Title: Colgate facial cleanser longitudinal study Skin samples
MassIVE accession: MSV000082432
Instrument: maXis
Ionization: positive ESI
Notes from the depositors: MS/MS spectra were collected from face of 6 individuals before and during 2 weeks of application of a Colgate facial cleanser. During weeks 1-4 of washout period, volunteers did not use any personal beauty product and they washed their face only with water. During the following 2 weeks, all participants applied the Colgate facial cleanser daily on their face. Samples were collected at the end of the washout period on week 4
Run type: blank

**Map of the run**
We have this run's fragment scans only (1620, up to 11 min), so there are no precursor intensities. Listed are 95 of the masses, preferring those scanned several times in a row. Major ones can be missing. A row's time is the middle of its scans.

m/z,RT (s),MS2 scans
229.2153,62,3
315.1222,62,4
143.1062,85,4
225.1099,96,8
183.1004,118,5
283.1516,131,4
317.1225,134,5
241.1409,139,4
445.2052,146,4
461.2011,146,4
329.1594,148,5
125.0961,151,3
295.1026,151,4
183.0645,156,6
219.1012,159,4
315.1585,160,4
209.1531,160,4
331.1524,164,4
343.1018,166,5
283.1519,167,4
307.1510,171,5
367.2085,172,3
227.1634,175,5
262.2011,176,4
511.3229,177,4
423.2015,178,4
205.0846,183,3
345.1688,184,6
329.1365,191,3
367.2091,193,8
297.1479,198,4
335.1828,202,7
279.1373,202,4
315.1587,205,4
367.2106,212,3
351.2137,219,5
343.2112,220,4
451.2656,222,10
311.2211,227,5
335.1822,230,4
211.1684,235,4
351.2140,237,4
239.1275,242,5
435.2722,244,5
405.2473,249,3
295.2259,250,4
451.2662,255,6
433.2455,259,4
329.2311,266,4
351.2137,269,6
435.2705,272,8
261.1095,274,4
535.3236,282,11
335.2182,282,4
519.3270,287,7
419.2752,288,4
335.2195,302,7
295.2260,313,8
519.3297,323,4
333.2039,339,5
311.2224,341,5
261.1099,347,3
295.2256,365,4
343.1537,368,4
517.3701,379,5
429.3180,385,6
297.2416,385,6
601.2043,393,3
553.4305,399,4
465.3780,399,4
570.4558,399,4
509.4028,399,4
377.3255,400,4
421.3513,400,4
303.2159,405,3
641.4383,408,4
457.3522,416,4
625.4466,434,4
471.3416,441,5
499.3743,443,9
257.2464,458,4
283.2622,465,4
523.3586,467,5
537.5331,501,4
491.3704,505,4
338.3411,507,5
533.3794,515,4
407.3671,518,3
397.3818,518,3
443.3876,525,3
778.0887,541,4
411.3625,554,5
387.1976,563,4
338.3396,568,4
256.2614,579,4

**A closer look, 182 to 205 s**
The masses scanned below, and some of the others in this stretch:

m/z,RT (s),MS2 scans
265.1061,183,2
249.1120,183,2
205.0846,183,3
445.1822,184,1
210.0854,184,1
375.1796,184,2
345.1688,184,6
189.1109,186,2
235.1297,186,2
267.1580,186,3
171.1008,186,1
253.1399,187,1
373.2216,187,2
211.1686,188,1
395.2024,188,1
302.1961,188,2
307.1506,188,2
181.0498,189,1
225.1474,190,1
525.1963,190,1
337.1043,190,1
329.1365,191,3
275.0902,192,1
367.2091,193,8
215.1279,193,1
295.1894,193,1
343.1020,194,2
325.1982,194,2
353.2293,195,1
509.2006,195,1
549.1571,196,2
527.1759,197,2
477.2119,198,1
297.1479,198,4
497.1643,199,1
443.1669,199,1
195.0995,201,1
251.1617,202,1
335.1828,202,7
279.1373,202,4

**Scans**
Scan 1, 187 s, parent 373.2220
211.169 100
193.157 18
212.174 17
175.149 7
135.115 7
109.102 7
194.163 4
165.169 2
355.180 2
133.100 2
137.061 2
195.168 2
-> Ion C19H33O7+, likely [M+H]+ of C19H32O7; structure open. This scan alone may not settle the call.
Peaks:
  193.157 = C13H21O+
  211.169 = C13H23O2+

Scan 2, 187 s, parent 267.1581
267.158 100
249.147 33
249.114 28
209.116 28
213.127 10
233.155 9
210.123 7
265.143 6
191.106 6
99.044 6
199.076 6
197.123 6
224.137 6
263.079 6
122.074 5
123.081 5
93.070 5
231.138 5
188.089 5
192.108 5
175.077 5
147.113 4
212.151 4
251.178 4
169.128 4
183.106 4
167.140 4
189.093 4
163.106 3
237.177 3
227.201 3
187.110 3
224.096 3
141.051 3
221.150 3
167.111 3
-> Ion C15H23O4+, likely [M+H]+ of C15H22O4; structure open.

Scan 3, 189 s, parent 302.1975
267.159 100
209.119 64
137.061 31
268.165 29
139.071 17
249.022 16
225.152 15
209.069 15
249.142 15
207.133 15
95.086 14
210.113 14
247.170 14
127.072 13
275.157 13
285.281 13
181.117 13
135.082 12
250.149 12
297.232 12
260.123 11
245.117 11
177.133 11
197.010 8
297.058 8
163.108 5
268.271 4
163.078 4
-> Best ion formula, uncertain: C15H28NO5+. This scan alone may not settle the call. Much of the strong signal is not assigned to this ion.

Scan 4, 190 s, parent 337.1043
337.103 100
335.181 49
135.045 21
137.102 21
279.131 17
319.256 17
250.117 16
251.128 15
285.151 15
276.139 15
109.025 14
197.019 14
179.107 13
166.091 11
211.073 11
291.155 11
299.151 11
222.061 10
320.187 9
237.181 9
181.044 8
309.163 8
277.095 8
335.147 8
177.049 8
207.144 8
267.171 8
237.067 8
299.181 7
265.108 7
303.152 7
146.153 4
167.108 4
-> Best ion formula, uncertain: C18H18NaO5+. Another ion of the same compound would help confirm this.

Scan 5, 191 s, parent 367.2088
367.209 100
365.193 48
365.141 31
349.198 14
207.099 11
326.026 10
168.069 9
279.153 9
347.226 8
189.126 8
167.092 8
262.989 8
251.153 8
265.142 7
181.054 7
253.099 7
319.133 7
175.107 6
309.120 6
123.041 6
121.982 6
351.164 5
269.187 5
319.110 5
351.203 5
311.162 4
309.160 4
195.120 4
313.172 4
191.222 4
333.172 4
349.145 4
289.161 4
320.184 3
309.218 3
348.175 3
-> Best ion formula, uncertain: C18H32NaO6+. This scan alone may not settle the call.

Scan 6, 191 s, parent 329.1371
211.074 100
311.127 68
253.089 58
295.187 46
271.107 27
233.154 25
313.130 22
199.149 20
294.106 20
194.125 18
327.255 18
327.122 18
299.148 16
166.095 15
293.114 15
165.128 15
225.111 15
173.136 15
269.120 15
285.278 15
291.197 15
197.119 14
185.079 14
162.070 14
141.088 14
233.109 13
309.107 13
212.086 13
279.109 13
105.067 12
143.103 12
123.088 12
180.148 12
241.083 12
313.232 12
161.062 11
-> Ion C19H21O5+, likely [M+H]+ of C19H20O5; structure open. Much of the strong signal is not assigned to this ion.

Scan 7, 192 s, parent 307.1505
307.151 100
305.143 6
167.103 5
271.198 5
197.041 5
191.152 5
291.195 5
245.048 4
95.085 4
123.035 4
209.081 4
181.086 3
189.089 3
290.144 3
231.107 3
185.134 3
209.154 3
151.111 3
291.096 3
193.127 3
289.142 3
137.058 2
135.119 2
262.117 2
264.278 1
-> Best ion formula, uncertain: C15H24NaO5+. This scan alone may not settle the call.

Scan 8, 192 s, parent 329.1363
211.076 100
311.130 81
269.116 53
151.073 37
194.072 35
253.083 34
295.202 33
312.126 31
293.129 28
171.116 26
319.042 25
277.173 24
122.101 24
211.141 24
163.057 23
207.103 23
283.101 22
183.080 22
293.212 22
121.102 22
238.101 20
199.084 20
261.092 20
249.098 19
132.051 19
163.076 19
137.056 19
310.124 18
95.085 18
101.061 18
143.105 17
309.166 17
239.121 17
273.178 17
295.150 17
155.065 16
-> Best ion formula, uncertain: C19H21O5+. Much of the strong signal is not assigned to this ion.

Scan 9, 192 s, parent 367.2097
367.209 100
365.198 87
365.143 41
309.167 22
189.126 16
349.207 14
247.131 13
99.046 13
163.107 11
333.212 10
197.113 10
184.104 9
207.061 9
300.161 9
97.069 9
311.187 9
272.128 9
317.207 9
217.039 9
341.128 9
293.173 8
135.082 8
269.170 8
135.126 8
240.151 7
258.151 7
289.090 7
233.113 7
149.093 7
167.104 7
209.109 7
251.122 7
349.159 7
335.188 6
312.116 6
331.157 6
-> Best ion formula, uncertain: C18H32NaO6+. This scan alone may not settle the call.

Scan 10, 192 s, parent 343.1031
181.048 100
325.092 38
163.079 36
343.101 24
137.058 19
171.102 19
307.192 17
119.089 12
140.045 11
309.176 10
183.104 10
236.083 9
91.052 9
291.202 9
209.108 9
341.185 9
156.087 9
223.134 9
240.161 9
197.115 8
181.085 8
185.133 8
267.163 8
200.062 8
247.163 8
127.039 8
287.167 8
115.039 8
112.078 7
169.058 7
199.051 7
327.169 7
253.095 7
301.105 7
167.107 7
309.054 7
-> Ion C15H19O9+, likely [M+H]+ of C15H18O9; structure open. This scan alone may not settle the call.
Peaks:
  115.039 = C5H7O3+
  127.039 = C6H7O3+
  167.107 = C10H15O2+
  171.102 = C9H15O3+
  181.048 = C9H9O4+
  181.085 = C10H13O3+
  325.092 = C15H17O8+
  343.101 = C15H19O9+ (precursor)

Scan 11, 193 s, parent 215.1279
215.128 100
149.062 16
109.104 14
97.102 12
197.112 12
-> Best ion formula, uncertain: C11H19O4+. This scan alone may not settle the call.

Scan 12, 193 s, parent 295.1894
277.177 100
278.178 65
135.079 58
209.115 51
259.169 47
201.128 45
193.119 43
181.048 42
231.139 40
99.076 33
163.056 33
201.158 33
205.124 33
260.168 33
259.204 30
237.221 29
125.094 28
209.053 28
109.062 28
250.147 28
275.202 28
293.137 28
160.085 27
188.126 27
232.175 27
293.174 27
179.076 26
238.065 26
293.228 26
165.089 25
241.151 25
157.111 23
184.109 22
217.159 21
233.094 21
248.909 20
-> Best ion formula, uncertain: C17H27O4+. Much of the strong signal is not assigned to this ion.

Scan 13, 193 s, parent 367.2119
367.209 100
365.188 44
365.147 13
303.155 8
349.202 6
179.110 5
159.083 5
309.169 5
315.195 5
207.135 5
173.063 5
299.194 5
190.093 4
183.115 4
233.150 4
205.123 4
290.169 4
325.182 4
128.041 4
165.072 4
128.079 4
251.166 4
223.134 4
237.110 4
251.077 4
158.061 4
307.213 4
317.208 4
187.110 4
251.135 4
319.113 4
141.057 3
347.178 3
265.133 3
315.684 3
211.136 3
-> Best ion formula, uncertain: C18H32NaO6+. This scan alone may not settle the call.

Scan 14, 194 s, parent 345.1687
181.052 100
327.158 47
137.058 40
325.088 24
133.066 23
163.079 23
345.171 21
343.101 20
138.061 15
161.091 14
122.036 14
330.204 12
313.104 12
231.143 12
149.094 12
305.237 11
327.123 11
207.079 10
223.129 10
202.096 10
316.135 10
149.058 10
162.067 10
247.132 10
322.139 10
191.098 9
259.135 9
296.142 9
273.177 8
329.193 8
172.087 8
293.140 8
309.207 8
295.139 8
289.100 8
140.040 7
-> Ion C20H25O5+, likely [M+H]+ of C20H24O5; structure open. Much of the strong signal is not assigned to this ion.

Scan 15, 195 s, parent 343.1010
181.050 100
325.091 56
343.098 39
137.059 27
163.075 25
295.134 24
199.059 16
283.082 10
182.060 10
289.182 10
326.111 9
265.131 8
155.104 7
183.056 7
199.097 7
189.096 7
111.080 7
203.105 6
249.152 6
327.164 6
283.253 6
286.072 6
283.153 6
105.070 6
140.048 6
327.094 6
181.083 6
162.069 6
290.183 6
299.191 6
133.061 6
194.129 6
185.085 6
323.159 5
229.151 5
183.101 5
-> Best ion formula, uncertain: C15H19O9+.
Peaks:
  105.070 = C8H9+
  111.080 = C7H11O+
  137.059 = C8H9O2+
  163.075 = C10H11O2+
  181.050 = C9H9O4+
  183.101 = C10H15O3+
  199.059 = C9H11O5+
  199.097 = C10H15O4+
  203.105 = C13H15O2+
  283.082 = C13H15O7+
  325.091 = C15H17O8+

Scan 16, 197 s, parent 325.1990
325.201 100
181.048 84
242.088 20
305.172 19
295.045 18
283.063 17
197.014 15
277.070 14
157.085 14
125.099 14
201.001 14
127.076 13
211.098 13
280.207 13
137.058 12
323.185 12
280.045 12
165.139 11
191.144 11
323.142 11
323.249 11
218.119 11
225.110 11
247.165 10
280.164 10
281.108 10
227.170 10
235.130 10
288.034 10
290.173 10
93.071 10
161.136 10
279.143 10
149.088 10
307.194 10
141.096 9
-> Small ions: 165.139 C10H17N2+. Tentative formulas, best first: C18H29O5+ 0.13. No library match.

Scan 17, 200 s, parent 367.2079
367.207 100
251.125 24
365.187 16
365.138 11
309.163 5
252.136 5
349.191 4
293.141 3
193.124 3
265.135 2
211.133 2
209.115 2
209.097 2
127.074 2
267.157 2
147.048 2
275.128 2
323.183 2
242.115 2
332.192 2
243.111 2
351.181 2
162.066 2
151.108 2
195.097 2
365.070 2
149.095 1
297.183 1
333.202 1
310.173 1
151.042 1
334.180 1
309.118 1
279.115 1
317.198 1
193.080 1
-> Best ion formula, uncertain: C18H32NaO6+. This scan alone may not settle the call.

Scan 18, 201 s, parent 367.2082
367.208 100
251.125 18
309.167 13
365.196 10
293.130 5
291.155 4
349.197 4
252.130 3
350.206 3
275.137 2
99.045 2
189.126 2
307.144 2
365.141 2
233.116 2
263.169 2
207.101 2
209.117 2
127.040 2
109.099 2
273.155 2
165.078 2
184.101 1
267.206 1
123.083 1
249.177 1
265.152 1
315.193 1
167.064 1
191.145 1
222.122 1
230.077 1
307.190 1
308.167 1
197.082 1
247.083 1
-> Best ion formula, uncertain: C18H32NaO6+.
Peaks:
  99.045 = C5H7O2+
  197.082 = C10H13O4+
  209.117 = C12H17O3+
  251.125 = C12H20NaO4+
  291.155 = C15H24NaO4+
  307.190 = C18H27O4+
  349.197 = C18H30NaO5+
  367.208 = C18H32NaO6+ (precursor)

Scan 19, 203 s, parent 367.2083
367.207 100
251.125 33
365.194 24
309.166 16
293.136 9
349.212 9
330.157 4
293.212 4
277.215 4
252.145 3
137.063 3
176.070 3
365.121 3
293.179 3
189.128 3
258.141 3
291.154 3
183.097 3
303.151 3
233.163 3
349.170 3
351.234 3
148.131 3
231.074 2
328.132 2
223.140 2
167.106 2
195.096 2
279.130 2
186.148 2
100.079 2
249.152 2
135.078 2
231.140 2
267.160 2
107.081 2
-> Best ion formula, uncertain: C18H32NaO6+.
Peaks:
  135.078 = C7H12NaO+
  167.106 = C10H15O2+
  183.097 = C8H16NaO3+
  189.128 = C13H17O+
  251.125 = C12H20NaO4+
  267.160 = C15H23O4+
  291.154 = C15H24NaO4+
  293.136 = C14H22NaO5+
  293.212 = C18H29O3+
  309.166 = C15H26NaO5+
  367.207 = C18H32NaO6+ (precursor)

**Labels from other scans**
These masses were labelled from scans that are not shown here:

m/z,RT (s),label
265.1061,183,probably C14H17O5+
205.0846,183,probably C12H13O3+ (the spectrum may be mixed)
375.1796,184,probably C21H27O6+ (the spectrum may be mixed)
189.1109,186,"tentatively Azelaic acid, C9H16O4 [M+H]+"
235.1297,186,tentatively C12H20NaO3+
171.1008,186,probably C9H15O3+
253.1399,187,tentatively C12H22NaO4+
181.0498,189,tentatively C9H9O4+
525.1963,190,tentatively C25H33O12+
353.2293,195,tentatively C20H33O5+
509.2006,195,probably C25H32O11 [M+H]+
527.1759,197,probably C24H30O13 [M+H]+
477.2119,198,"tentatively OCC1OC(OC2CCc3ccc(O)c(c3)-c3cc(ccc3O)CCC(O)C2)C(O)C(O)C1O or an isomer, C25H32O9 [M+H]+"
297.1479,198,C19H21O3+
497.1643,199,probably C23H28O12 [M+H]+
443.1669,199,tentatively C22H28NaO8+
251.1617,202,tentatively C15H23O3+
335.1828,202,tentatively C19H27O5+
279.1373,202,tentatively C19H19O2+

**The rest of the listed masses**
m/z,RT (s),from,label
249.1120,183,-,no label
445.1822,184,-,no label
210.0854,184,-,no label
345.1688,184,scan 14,probably C20H24O5 [M+H]+ (the spectrum may be mixed)
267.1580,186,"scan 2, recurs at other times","probably C15H22O4 [M+H]+ (perhaps background, or a peak's tail)"
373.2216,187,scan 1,probably C19H32O7 [M+H]+
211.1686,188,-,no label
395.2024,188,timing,probably [M+Na]+ of the molecule that gives 373.2216 (C19H32O7)
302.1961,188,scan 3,tentatively C15H28NO5+ (the spectrum may be mixed)
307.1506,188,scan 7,tentatively C15H24NaO5+
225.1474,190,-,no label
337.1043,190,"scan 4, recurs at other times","tentatively C18H18NaO5+ (perhaps background, or a peak's tail)"
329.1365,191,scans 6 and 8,probably C19H20O5 [M+H]+ (the spectrum may be mixed)
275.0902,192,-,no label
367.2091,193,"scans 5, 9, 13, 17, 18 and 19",tentatively C18H32NaO6+
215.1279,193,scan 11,tentatively C11H19O4+
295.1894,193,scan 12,tentatively C17H27O4+ (the spectrum may be mixed)
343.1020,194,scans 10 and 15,probably C15H18O9 [M+H]+
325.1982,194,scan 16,no label
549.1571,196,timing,probably [M+Na]+ of the molecule that gives 527.1759 (C24H30O13)
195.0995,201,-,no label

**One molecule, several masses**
- At 187 s, 2 masses probably come from one molecule, C19H32O7: 373.2216 [M+H]+ and 395.2024 [M+Na]+.
- At 197 s, 2 masses probably come from one molecule, C24H30O13: 527.1759 [M+H]+ and 549.1571 [M+Na]+.